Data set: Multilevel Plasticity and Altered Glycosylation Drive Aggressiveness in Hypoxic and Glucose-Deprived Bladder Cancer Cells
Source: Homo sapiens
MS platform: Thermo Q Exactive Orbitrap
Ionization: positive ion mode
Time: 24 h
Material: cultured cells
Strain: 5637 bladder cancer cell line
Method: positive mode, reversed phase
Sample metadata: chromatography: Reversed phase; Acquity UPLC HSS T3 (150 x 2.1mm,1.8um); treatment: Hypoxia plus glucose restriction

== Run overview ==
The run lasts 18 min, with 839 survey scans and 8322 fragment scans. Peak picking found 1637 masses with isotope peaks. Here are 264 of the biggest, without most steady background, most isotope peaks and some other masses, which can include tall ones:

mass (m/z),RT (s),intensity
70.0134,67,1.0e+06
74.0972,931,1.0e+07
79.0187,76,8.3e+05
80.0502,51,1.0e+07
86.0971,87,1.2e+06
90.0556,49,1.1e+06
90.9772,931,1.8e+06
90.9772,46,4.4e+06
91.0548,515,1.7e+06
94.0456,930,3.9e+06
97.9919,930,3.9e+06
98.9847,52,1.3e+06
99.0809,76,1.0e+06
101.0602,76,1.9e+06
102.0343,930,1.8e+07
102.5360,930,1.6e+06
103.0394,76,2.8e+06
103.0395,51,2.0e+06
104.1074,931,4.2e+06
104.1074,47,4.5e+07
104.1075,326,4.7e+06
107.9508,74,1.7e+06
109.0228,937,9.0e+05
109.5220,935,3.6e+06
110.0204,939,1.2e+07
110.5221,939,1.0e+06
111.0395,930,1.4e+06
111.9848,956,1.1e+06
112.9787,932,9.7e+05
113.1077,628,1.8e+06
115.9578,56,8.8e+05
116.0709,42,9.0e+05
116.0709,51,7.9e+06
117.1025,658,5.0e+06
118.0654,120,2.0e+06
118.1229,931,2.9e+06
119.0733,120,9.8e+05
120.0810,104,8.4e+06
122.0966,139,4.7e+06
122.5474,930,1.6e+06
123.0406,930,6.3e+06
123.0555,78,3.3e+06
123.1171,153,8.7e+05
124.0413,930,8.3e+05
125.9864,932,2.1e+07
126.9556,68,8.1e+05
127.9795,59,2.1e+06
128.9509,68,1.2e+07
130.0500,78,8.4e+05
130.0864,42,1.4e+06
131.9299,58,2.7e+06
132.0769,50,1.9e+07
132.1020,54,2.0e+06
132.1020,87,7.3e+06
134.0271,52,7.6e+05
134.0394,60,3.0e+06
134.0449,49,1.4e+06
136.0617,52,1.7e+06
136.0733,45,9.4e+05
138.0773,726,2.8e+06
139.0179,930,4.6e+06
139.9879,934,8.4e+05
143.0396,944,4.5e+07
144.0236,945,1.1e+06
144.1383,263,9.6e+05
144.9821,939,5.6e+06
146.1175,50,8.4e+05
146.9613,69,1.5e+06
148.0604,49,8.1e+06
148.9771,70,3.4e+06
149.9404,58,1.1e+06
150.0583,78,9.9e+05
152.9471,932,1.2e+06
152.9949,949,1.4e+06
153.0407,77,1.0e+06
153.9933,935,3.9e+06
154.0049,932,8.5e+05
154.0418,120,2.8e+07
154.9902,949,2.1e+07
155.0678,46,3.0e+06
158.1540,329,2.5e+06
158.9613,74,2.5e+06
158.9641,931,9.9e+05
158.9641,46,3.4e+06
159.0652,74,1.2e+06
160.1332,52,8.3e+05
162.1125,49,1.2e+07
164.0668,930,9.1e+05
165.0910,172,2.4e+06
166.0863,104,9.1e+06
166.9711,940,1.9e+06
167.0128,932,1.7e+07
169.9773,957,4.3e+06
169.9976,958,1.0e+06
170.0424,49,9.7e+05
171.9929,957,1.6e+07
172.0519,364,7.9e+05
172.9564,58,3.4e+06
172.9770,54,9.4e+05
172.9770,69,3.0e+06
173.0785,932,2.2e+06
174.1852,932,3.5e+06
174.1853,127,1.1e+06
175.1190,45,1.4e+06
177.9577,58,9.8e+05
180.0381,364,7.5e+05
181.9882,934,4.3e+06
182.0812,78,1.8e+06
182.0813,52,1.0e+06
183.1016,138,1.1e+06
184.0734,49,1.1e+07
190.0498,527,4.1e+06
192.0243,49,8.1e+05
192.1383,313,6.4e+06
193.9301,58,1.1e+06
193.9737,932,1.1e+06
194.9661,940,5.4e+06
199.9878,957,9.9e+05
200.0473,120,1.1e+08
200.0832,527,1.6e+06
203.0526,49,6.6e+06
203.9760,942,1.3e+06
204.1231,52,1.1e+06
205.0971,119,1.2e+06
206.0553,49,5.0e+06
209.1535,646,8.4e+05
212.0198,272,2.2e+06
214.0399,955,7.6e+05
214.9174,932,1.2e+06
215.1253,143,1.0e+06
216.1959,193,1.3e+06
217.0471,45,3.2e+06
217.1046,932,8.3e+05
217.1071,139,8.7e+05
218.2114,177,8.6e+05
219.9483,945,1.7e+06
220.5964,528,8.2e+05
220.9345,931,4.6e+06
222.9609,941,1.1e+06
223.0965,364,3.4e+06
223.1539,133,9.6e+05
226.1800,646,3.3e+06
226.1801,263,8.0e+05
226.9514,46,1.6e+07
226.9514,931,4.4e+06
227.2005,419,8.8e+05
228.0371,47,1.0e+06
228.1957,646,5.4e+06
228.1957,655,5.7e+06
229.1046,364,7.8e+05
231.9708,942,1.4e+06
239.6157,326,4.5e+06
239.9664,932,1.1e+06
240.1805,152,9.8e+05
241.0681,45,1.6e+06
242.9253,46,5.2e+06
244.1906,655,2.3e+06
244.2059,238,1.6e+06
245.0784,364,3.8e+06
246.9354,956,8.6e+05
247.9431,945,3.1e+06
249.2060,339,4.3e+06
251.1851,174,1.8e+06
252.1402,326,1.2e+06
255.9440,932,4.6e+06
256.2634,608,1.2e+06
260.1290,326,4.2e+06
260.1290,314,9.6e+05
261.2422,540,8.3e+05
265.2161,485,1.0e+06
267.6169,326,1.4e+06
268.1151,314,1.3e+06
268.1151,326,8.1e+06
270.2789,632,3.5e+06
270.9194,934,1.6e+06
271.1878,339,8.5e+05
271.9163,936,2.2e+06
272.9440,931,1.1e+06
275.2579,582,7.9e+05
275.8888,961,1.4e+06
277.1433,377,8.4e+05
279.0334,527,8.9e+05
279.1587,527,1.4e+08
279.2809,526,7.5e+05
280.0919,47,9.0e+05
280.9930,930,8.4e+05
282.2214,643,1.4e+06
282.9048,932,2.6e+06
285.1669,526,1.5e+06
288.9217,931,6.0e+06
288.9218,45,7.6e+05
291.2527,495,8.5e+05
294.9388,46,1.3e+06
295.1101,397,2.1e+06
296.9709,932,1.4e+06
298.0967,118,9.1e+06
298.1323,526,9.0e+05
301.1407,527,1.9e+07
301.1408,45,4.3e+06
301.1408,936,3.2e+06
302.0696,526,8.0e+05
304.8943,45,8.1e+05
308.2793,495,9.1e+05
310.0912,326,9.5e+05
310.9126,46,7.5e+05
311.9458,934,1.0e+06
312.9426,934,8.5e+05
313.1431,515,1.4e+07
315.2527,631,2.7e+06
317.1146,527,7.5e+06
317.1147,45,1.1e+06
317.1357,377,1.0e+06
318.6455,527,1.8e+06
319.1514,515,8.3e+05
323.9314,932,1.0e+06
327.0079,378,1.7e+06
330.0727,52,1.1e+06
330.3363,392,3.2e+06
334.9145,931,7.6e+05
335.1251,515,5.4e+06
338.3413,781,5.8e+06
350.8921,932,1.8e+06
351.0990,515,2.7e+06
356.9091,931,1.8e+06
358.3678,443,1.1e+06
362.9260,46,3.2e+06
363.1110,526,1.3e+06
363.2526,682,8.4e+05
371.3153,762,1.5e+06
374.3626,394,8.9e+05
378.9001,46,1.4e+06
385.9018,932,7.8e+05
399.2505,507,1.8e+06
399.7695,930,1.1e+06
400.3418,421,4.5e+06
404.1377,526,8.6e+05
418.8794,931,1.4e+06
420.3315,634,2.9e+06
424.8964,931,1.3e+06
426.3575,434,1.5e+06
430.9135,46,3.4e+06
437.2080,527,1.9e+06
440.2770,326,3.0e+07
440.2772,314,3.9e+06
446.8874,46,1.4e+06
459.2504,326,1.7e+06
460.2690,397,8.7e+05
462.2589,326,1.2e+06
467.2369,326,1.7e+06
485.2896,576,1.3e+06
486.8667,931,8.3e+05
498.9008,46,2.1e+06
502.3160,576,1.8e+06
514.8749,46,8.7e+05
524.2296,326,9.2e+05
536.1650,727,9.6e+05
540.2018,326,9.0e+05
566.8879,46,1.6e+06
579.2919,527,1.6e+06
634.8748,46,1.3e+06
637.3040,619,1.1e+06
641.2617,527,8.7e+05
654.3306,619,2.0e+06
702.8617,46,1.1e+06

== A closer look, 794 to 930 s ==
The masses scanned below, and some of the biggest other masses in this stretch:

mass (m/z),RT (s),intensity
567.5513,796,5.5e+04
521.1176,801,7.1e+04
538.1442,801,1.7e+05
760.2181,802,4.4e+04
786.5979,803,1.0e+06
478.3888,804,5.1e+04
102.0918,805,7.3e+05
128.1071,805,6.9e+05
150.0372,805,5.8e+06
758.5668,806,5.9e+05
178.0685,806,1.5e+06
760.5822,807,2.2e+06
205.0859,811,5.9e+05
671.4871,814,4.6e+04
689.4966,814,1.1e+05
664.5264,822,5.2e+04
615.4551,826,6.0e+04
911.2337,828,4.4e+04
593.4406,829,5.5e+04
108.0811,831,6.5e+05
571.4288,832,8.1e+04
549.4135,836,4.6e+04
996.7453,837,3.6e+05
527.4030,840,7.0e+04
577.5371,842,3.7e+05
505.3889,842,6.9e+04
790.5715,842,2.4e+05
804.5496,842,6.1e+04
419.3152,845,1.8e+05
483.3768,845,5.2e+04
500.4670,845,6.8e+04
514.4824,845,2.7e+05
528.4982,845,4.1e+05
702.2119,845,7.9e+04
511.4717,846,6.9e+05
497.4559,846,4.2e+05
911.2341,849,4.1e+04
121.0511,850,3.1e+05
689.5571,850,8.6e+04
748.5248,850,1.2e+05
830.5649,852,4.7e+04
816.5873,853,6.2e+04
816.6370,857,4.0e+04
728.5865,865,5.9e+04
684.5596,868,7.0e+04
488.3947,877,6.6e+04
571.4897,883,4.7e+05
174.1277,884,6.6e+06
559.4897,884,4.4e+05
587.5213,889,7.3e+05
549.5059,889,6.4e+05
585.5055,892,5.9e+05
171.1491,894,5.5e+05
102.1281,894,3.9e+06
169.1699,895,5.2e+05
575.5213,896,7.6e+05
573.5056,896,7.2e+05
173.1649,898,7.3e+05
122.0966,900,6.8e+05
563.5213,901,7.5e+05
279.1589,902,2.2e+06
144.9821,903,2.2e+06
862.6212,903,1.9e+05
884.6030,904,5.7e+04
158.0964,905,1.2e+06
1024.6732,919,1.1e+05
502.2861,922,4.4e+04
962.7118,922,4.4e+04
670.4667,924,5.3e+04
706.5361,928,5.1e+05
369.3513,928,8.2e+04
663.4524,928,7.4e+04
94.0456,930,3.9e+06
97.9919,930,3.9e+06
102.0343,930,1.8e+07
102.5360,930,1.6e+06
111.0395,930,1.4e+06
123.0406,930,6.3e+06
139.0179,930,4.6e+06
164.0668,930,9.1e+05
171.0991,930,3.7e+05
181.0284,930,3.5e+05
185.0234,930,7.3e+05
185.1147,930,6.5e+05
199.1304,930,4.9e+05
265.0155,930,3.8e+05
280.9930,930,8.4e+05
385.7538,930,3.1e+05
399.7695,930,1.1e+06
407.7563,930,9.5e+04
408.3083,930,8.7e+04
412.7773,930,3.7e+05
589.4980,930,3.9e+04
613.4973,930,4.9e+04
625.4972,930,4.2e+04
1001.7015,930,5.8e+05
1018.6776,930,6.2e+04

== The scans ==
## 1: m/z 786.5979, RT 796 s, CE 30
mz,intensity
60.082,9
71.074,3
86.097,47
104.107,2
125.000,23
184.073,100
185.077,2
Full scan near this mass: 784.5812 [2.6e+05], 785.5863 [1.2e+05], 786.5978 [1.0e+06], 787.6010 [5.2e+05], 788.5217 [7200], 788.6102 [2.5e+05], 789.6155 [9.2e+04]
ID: Lipid: PC 36:2 (C44H84NO8P, [M+H]+). Only the total of carbons and double bonds is known.
Annotated peaks: 184.073 C5H15NO4P+; 125.000 C2H6O4P+; 86.097 C5H12N+; 60.082 C3H10N+

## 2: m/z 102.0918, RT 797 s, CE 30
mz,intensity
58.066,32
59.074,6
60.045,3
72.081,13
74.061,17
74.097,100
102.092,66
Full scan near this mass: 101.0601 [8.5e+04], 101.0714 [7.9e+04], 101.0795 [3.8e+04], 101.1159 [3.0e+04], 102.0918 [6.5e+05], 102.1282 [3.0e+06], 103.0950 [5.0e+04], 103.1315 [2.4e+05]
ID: The ion is C5H12NO+.
Annotated peaks: 102.092 C5H12NO+ precursor; 74.097 C4H12N+ loss of CO; 74.061 C3H8NO+ loss of C2H4; 72.081 C4H10N+ loss of CH2O; 58.066 C3H8N+ loss of C2H4O

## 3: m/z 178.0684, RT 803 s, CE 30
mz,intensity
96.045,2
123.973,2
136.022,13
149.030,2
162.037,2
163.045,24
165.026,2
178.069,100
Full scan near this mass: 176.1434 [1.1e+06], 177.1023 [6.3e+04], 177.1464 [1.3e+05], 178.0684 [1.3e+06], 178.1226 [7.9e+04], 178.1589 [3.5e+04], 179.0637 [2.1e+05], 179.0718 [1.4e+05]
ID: Likely formula C10H11NS ([M+H]+, ion C10H12NS+).
Chance of each structure for C10H11NS [M+H]+: 2-propan-2-yl-1,3-benzothiazole, CC(C)c1nc2ccccc2s1 (0.07); 2-propan-2-ylthieno[2,3-b]pyridine, CC(C)c1cc2cccnc2s1 (0.04); something else (0.89)
Annotated peaks: 178.069 C10H12NS+ precursor; 163.045 C9H9NS+•; 136.022 C7H6NS+ loss of C3H6

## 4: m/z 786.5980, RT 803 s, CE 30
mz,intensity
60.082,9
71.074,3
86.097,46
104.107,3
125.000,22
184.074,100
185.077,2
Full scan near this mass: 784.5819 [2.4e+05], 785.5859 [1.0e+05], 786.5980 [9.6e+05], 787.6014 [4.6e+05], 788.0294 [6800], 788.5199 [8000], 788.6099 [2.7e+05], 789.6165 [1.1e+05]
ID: Fragments are those of a phosphatidylcholine. Mass fits PC 36:2, C44H84NO8P, as [M+H]+.
Annotated peaks: 184.074 C5H15NO4P+; 125.000 C2H6O4P+; 86.097 C5H12N+; 60.082 C3H10N+

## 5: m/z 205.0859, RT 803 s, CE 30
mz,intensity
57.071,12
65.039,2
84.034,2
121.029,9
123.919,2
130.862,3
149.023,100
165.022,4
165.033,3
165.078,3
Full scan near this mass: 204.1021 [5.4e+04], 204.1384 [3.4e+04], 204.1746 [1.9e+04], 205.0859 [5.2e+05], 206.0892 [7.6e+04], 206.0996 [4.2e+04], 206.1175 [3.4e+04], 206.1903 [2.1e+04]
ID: The ion is C12H13O3+. Likely class: Benzene and substituted derivatives.
Annotated peaks: 149.023 C8H5O3+ loss of C4H8; 121.029 C7H5O2+ loss of C5H8O; 57.071 C4H9+

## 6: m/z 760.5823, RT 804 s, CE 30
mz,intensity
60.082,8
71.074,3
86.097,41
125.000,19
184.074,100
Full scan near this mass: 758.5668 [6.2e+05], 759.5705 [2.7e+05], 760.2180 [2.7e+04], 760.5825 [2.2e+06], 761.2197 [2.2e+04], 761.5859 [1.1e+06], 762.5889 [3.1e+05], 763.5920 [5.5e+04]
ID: PC 34:1, C42H82NO8P, [M+H]+; phosphatidylcholine by its class-specific fragments.
Annotated peaks: 184.074 C5H15NO4P+; 125.000 C2H6O4P+; 86.097 C5H12N+; 60.082 C3H10N+

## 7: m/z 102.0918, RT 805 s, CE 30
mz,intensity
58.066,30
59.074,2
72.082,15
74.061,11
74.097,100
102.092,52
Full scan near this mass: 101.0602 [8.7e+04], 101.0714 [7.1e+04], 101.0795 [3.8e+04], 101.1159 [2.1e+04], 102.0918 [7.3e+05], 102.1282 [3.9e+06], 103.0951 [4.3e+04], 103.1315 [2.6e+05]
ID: The ion is C5H12NO+.
Annotated peaks: 102.092 C5H12NO+ precursor; 74.097 C4H12N+ loss of CO; 74.061 C3H8NO+ loss of C2H4; 72.082 C4H10N+ loss of CH2O; 58.066 C3H8N+ loss of C2H4O

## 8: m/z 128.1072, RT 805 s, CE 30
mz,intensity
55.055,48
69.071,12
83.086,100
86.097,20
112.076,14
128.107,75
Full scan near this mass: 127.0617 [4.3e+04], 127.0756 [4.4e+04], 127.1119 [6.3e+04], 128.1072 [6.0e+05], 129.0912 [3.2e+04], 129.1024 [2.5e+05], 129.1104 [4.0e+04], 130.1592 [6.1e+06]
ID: The ion is C7H14NO+.
Annotated peaks: 128.107 C7H14NO+ precursor; 112.076 C6H10NO+ loss of CH4; 86.097 C5H12N+ loss of C2H2O; 83.086 C6H11+ loss of CH3NO; 69.071 C5H9+ loss of C2H5NO; 55.055 C4H7+ loss of C3H7NO

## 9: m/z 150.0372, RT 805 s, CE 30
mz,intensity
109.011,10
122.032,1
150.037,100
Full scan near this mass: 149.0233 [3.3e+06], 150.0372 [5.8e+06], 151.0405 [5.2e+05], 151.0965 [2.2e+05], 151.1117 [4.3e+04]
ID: The ion is C8H8NS+. Likely class: Benzothiazoles.
Annotated peaks: 150.037 C8H8NS+ precursor; 109.011 C6H5S+ loss of C2H3N

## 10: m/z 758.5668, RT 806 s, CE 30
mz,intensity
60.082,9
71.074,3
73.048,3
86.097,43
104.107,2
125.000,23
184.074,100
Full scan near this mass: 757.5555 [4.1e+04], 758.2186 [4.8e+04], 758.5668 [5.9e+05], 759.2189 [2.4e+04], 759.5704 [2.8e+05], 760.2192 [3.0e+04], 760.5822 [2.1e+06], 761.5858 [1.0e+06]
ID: Lipid: PC 34:2 (C42H80NO8P, [M+H]+). Only the total of carbons and double bonds is known.
Annotated peaks: 184.074 C5H15NO4P+; 125.000 C2H6O4P+; 86.097 C5H12N+; 60.082 C3H10N+

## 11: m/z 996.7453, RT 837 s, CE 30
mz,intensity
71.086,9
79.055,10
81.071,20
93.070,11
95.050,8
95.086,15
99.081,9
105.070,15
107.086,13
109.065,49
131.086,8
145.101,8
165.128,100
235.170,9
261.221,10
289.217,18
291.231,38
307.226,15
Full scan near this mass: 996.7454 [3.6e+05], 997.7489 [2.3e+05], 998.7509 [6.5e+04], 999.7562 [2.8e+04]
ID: Low-mass fragments fit 145.101 C11H13+, 131.086 C10H11+, 109.065 C7H9O+, 107.086 C8H11+, 105.070 C8H9+, 99.081 C6H11O+, 95.086 C7H11+, 95.050 C6H7O+, 93.070 C7H9+, 81.071 C6H9+, 79.055 C6H7+, 71.086 C5H11+. No formula scored well. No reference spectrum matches.

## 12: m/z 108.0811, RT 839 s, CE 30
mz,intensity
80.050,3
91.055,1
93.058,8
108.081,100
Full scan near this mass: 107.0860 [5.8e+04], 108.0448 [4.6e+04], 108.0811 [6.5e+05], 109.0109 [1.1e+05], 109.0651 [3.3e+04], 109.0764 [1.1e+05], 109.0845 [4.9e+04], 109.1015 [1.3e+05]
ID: Likely formula C7H9N ([M+H]+, ion C7H10N+).
Chance of each structure for C7H9N [M+H]+: o-Toluidine, Cc1ccccc1N (0.12); 4-Methylaniline, Cc1ccc(N)cc1 (0.06); something else (0.82)
Annotated peaks: 108.081 C7H10N+ precursor; 93.058 C6H7N+•; 91.055 C7H7+ loss of NH3; 80.050 C5H6N+ loss of C2H4

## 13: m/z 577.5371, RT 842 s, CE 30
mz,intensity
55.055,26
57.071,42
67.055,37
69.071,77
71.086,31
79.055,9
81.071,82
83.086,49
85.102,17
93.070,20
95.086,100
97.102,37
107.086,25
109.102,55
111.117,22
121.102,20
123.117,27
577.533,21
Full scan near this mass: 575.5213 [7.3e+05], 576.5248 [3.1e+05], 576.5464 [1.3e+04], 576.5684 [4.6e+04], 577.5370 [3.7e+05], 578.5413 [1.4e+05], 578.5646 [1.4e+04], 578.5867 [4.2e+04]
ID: Low-mass fragments fit 123.117 C9H15+, 121.102 C9H13+, 111.117 C8H15+, 109.102 C8H13+, 107.086 C8H11+, 97.102 C7H13+, 95.086 C7H11+, 93.070 C7H9+, 85.102 C6H13+, 83.086 C6H11+, 81.071 C6H9+, 79.055 C6H7+, 71.086 C5H11+, 69.071 C5H9+, 67.055 C5H7+, 57.071 C4H9+, 55.055 C4H7+. Formula candidates: C41H69O+ 0.49. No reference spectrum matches.

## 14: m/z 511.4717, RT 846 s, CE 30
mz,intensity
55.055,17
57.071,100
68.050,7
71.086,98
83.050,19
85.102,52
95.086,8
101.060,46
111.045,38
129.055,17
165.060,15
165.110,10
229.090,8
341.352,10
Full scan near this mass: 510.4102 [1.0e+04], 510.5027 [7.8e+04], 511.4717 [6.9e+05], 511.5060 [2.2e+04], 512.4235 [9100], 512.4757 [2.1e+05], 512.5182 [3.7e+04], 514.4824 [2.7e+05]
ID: The ion is C32H63O4+. Likely class: Fatty Acyls.
Annotated peaks: 129.055 C6H9O3+; 111.045 C6H7O2+; 101.060 C5H9O2+; 95.086 C7H11+; 85.102 C6H13+; 83.050 C5H7O+; 71.086 C5H11+; 57.071 C4H9+; 55.055 C4H7+

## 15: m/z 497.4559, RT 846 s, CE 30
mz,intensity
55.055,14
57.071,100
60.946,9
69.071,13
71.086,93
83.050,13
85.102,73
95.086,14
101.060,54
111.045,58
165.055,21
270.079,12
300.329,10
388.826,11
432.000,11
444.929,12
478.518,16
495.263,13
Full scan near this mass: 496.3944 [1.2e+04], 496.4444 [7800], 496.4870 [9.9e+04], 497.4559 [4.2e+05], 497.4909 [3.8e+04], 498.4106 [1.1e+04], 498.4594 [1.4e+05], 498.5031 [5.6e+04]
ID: Tentative composition C31H61O4+. Likely class: Fatty Acyls.
Annotated peaks: 111.045 C6H7O2+; 101.060 C5H9O2+; 95.086 C7H11+; 85.102 C6H13+; 83.050 C5H7O+; 71.086 C5H11+; 69.071 C5H9+; 57.071 C4H9+; 55.055 C4H7+

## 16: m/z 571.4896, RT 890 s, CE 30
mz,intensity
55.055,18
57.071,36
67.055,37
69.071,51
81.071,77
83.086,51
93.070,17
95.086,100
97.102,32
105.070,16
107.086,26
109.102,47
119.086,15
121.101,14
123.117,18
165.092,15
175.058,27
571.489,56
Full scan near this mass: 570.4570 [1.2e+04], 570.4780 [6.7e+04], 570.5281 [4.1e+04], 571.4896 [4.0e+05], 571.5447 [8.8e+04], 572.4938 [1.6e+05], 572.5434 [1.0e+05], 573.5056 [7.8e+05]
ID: Low-mass fragments fit 123.117 C9H15+, 121.101 C9H13+, 119.086 C9H11+, 109.102 C8H13+, 107.086 C8H11+, 105.070 C8H9+, 97.102 C7H13+, 95.086 C7H11+, 93.070 C7H9+, 83.086 C6H11+, 81.071 C6H9+, 69.071 C5H9+, 67.055 C5H7+, 57.071 C4H9+, 55.055 C4H7+. No formula scored well. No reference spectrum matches.

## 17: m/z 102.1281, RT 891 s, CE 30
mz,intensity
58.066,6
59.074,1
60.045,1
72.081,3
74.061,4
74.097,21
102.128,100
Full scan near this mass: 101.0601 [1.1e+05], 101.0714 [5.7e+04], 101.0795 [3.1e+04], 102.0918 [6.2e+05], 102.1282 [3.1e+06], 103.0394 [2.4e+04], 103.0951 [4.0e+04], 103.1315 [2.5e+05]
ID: Likely Triethylamine, CCN(CC)CC (C6H15N, [M+H]+). Likely class: Organonitrogen compounds.
Chance of each structure for C6H15N [M+H]+: Triethylamine, CCN(CC)CC (0.76); something else (0.24)
Annotated peaks: 102.128 C6H16N+ precursor; 74.097 C4H12N+ loss of C2H4; 72.081 C4H10N+ loss of C2H6; 58.066 C3H8N+ loss of C3H8

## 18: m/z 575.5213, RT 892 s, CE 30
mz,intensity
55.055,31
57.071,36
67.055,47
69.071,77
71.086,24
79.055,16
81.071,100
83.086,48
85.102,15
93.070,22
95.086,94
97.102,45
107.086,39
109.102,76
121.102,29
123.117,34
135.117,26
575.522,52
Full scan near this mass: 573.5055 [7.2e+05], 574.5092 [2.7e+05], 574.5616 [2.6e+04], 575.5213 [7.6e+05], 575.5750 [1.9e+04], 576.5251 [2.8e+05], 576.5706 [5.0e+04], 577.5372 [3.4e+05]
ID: Low-mass fragments fit 135.117 C10H15+, 123.117 C9H15+, 121.102 C9H13+, 109.102 C8H13+, 107.086 C8H11+, 97.102 C7H13+, 95.086 C7H11+, 93.070 C7H9+, 85.102 C6H13+, 83.086 C6H11+, 81.071 C6H9+, 79.055 C6H7+, 71.086 C5H11+, 69.071 C5H9+, 67.055 C5H7+, 57.071 C4H9+, 55.055 C4H7+. Formula candidates: C41H67O+ 0.47. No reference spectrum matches.

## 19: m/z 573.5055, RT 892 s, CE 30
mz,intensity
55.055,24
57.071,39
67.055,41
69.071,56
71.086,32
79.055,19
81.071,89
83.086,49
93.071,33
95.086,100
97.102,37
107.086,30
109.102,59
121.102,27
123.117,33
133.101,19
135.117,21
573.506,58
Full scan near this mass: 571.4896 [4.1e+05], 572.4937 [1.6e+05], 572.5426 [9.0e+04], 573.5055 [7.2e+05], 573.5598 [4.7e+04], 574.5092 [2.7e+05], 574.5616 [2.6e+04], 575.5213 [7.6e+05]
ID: Low-mass fragments fit 135.117 C10H15+, 133.101 C10H13+, 123.117 C9H15+, 121.102 C9H13+, 109.102 C8H13+, 107.086 C8H11+, 97.102 C7H13+, 95.086 C7H11+, 93.071 C7H9+, 83.086 C6H11+, 81.071 C6H9+, 79.055 C6H7+, 71.086 C5H11+, 69.071 C5H9+, 67.055 C5H7+, 57.071 C4H9+, 55.055 C4H7+. Formula candidates: C41H65O+ 0.48. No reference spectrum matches.

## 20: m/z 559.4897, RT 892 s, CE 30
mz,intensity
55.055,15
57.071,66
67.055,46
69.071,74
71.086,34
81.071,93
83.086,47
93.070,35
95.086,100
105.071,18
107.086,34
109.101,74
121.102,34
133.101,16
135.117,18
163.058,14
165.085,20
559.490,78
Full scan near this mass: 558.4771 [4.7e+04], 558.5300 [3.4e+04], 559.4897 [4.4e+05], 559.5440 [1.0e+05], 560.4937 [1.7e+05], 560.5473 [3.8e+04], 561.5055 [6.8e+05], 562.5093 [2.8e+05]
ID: Low-mass fragments fit 135.117 C10H15+, 133.101 C10H13+, 121.102 C9H13+, 109.101 C8H13+, 107.086 C8H11+, 105.071 C8H9+, 95.086 C7H11+, 93.070 C7H9+, 83.086 C6H11+, 81.071 C6H9+, 71.086 C5H11+, 69.071 C5H9+, 67.055 C5H7+, 57.071 C4H9+, 55.055 C4H7+. No formula scored well. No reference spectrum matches.

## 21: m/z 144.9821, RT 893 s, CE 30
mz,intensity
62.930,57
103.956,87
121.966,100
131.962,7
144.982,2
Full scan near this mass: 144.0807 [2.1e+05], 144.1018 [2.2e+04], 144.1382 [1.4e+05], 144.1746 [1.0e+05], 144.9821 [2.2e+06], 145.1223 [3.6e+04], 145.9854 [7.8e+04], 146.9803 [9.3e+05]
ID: Likely inorganic or metal-containing ion.

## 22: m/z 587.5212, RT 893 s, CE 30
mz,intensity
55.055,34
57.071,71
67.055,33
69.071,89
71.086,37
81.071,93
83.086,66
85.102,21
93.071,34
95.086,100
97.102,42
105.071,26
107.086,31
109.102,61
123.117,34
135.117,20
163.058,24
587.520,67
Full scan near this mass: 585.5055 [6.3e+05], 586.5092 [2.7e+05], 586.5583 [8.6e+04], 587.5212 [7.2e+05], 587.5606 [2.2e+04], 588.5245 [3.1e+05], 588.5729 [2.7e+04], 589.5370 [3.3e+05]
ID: Low-mass fragments fit 135.117 C10H15+, 123.117 C9H15+, 109.102 C8H13+, 107.086 C8H11+, 105.071 C8H9+, 97.102 C7H13+, 95.086 C7H11+, 93.071 C7H9+, 85.102 C6H13+, 83.086 C6H11+, 81.071 C6H9+, 71.086 C5H11+, 69.071 C5H9+, 67.055 C5H7+, 57.071 C4H9+, 55.055 C4H7+. Formula candidates: C35H71O6+ 0.33; C42H67O+ 0.15. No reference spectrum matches.

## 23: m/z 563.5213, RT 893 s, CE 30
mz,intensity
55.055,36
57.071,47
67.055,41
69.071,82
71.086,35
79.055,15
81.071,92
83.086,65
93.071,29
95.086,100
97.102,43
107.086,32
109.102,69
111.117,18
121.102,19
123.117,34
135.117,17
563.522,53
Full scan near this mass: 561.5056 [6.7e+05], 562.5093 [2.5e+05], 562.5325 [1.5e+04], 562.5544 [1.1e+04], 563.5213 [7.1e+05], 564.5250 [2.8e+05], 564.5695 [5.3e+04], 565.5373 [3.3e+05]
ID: Formula candidates: C40H67O+ 0.55. The first would be C40H66O as [M+H]+. Under C40H67O+: fragment formulas: 135.117 C10H15+, 123.117 C9H15+, 121.102 C9H13+, 111.117 C8H15+, 109.102 C8H13+, 107.086 C8H11+, 97.102 C7H13+, 95.086 C7H11+, 93.071 C7H9+, 83.086 C6H11+, 81.071 C6H9+, 79.055 C6H7+, 71.086 C5H11+, 69.071 C5H9+, 67.055 C5H7+, 57.071 C4H9+, 55.055 C4H7+. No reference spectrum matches.

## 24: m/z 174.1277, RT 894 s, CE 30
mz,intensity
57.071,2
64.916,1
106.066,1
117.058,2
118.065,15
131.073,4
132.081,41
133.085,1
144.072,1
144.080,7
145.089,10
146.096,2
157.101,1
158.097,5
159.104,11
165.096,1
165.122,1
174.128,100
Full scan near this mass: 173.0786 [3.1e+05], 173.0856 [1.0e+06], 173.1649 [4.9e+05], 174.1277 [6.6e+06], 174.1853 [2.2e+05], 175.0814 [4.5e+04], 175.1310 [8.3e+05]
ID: Likely 2,2,4-Trimethyl-1,2-dihydroquinoline, CC1=CC(C)(C)Nc2ccccc21 (C12H15N, [M+H]+). Likely class: Quinolines and derivatives.
Chance of each structure for C12H15N [M+H]+: 2,2,4-Trimethyl-1,2-dihydroquinoline, CC1=CC(C)(C)Nc2ccccc21 (0.87); something else (0.13)
Annotated peaks: 174.128 C12H16N+ precursor; 159.104 C11H13N+•; 158.097 C11H12N+ loss of CH4; 146.096 C10H12N+ loss of C2H4; 145.089 C10H11N+•; 132.081 C9H10N+ loss of C3H6; 118.065 C8H8N+ loss of C4H8; 57.071 C4H9+

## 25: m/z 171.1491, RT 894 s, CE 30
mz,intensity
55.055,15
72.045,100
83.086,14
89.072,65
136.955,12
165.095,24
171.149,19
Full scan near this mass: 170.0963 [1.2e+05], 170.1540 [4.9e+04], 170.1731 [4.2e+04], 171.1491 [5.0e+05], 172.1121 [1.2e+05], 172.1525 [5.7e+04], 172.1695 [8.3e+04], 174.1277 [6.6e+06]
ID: Likely formula C9H18N2O ([M+H]+, ion C9H19N2O+).
Chance of each structure for C9H18N2O [M+H]+: 3-Cyclohexyl-1,1-dimethylurea, CN(C)C(=O)NC1CCCCC1 (0.14); something else (0.86)
Annotated peaks: 171.149 C9H19N2O+ precursor; 89.072 C3H9N2O+ loss of C6H10; 83.086 C6H11+ loss of C3H8N2O; 72.045 C3H6NO+ loss of C6H13N; 55.055 C4H7+

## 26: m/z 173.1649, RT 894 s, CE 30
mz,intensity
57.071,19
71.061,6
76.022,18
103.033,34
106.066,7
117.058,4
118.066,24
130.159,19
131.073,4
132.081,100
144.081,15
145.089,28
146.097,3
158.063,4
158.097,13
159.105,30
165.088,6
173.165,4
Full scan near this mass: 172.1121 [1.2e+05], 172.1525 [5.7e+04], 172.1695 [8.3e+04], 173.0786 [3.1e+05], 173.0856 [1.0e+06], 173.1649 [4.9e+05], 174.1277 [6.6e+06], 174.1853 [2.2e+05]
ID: Tentative composition C9H21N2O+. This spectrum alone may not be enough to confirm it. Some main peaks are unassigned, so the spectrum may be mixed. The spectrum may be mixed.

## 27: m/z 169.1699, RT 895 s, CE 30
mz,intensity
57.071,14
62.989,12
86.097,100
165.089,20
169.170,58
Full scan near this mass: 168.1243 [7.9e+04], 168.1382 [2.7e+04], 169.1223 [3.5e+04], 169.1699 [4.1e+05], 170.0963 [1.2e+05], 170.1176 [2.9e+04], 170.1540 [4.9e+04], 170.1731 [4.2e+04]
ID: Likely formula C10H20N2 ([M+H]+, ion C10H21N2+).
Chance of each structure for C10H20N2 [M+H]+: 4-Piperidinopiperidine, C1CCN(C2CCNCC2)CC1 (0.34); 3-amino-4,4-dimethyl-2-propan-2-ylpentanenitrile, CC(C)C(C#N)C(N)C(C)(C)C (0.05); 2-(butan-2-ylamino)-4-methylpentanenitrile, CCC(C)NC(C#N)CC(C)C (0.03); something else (0.58)
Annotated peaks: 169.170 C10H21N2+ precursor; 86.097 C5H12N+ loss of C5H9N; 57.071 C4H9+

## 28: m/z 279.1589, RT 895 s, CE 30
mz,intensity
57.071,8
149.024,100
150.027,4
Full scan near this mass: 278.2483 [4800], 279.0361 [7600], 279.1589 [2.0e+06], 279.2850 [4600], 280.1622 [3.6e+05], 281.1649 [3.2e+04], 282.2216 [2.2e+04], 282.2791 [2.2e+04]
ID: Tentatively Dibutyl phthalate, CCCCOC(=O)c1ccccc1C(=O)OCCCC or a related isomer (C16H22O4, [M+H]+). Likely class: Benzene and substituted derivatives.
Annotated peaks: 149.024 C8H5O3+; 57.071 C4H9+

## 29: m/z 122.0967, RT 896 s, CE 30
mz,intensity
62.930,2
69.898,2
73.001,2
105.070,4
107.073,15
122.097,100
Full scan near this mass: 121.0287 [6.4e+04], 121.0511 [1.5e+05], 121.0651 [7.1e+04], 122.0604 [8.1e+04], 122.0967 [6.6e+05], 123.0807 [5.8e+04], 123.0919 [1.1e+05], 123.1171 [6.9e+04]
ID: Likely formula C8H11N ([M+H]+, ion C8H12N+).
Annotated peaks: 122.097 C8H12N+ precursor; 107.073 C7H9N+•; 105.070 C8H9+ loss of NH3

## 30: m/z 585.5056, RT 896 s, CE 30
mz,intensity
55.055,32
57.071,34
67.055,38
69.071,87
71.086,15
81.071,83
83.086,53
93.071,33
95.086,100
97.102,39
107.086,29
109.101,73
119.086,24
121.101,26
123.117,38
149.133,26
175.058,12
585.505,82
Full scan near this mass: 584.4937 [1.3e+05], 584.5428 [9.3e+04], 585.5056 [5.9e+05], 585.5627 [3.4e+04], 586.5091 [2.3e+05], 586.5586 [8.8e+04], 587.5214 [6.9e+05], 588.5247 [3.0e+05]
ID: Low-mass fragments fit 149.133 C11H17+, 123.117 C9H15+, 121.101 C9H13+, 119.086 C9H11+, 109.101 C8H13+, 107.086 C8H11+, 97.102 C7H13+, 95.086 C7H11+, 93.071 C7H9+, 83.086 C6H11+, 81.071 C6H9+, 71.086 C5H11+, 69.071 C5H9+, 67.055 C5H7+, 57.071 C4H9+, 55.055 C4H7+. No formula scored well. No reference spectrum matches.

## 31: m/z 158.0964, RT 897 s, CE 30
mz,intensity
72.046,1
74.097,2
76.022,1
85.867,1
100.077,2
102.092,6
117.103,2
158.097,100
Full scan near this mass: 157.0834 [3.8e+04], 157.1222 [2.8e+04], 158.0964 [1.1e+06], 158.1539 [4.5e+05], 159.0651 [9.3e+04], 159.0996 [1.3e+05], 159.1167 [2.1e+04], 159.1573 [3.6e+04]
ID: Tentative composition C11H12N+. This scan alone may not settle the call.

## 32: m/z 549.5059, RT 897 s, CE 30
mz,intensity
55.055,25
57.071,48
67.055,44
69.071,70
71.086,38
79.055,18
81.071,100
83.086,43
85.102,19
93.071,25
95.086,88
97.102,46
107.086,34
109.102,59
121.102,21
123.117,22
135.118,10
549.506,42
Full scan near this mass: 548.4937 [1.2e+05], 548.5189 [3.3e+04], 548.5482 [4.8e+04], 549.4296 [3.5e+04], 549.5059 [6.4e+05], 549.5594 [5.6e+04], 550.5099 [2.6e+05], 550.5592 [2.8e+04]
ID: Low-mass fragments fit 135.118 C10H15+, 123.117 C9H15+, 121.102 C9H13+, 109.102 C8H13+, 107.086 C8H11+, 97.102 C7H13+, 95.086 C7H11+, 93.071 C7H9+, 85.102 C6H13+, 83.086 C6H11+, 81.071 C6H9+, 79.055 C6H7+, 71.086 C5H11+, 69.071 C5H9+, 67.055 C5H7+, 57.071 C4H9+, 55.055 C4H7+. Formula candidates: C36H69OS+ 0.13. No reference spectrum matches.

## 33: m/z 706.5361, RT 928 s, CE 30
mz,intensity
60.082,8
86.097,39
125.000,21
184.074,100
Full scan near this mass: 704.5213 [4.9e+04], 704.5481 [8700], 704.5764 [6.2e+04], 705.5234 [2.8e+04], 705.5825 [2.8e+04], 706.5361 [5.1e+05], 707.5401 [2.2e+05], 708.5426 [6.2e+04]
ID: PC 30:0, C38H76NO8P, [M+H]+; phosphatidylcholine by its class-specific fragments.
Annotated peaks: 184.074 C5H15NO4P+; 125.000 C2H6O4P+; 86.097 C5H12N+; 60.082 C3H10N+

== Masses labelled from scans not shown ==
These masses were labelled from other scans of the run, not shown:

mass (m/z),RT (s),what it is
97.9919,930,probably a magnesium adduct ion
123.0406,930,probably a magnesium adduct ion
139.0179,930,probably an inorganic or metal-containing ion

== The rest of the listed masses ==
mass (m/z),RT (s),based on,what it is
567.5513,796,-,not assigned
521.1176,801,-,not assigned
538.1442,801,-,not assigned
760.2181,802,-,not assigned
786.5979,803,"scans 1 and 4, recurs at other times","PC 36:2, C44H84NO8P [M+H]+ (perhaps background, or a peak's tail)"
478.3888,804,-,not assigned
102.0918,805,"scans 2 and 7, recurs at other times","C5H12NO+ (perhaps background, or a peak's tail)"
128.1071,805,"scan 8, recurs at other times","C7H14NO+ (perhaps background, or a peak's tail)"
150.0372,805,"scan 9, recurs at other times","C8H8NS+ (perhaps background, or a peak's tail)"
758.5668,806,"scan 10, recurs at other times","PC 34:2, C42H80NO8P [M+H]+ (perhaps background, or a peak's tail)"
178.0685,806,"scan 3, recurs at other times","probably C10H11NS [M+H]+ (perhaps background, or a peak's tail)"
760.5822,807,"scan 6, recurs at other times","PC 34:1, C42H82NO8P [M+H]+ (perhaps background, or a peak's tail)"
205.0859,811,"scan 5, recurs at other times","C12H13O3+ (perhaps background, or a peak's tail)"
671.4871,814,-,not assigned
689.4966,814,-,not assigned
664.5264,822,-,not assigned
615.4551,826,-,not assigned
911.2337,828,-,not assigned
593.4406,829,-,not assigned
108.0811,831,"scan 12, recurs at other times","probably C7H9N [M+H]+ (perhaps background, or a peak's tail)"
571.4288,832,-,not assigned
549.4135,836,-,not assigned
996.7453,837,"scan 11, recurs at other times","not assigned (perhaps background, or a peak's tail)"
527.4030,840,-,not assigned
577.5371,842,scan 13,not assigned
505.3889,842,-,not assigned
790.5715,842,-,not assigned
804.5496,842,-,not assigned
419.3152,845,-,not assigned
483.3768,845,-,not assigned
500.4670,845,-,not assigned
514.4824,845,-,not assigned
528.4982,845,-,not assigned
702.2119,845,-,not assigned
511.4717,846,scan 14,C32H63O4+
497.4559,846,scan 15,tentatively C31H61O4+
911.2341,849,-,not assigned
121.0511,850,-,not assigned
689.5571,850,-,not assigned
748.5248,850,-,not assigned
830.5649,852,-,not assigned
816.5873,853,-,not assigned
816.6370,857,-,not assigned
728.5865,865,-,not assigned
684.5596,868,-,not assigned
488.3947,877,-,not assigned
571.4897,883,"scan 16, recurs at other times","not assigned (perhaps background, or a peak's tail)"
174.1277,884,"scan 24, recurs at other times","likely 2,2,4-Trimethyl-1,2-dihydroquinoline, C12H15N [M+H]+, usually a lab contaminant (perhaps background, or a peak's tail)"
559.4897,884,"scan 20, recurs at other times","not assigned (perhaps background, or a peak's tail)"
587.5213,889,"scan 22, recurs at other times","not assigned (perhaps background, or a peak's tail)"
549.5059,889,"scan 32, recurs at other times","not assigned (perhaps background, or a peak's tail)"
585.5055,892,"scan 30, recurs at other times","not assigned (perhaps background, or a peak's tail)"
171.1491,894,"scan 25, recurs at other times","probably C9H18N2O [M+H]+ (perhaps background, or a peak's tail)"
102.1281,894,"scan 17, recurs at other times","likely Triethylamine, C6H15N [M+H]+, usually a lab contaminant (perhaps background, or a peak's tail)"
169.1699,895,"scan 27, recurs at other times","probably C10H20N2 [M+H]+ (perhaps background, or a peak's tail)"
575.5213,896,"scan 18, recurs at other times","not assigned (perhaps background, or a peak's tail)"
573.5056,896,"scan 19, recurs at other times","not assigned (perhaps background, or a peak's tail)"
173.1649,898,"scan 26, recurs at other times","tentatively C9H21N2O+ (the spectrum may be mixed) (perhaps background, or a peak's tail)"
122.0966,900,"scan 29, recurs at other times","probably C8H11N [M+H]+ (perhaps background, or a peak's tail)"
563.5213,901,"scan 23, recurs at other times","not assigned (perhaps background, or a peak's tail)"
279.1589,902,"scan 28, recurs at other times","tentatively Dibutyl phthalate or an isomer, C16H22O4 [M+H]+, usually a lab contaminant (perhaps background, or a peak's tail)"
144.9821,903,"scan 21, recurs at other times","probably an inorganic or metal-containing ion (perhaps background, or a peak's tail)"
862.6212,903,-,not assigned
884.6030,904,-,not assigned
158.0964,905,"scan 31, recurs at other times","tentatively C11H12N+ (perhaps background, or a peak's tail)"
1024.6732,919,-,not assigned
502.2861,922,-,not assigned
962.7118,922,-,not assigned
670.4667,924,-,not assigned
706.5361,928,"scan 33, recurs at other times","PC 30:0, C38H76NO8P [M+H]+ (perhaps background, or a peak's tail)"
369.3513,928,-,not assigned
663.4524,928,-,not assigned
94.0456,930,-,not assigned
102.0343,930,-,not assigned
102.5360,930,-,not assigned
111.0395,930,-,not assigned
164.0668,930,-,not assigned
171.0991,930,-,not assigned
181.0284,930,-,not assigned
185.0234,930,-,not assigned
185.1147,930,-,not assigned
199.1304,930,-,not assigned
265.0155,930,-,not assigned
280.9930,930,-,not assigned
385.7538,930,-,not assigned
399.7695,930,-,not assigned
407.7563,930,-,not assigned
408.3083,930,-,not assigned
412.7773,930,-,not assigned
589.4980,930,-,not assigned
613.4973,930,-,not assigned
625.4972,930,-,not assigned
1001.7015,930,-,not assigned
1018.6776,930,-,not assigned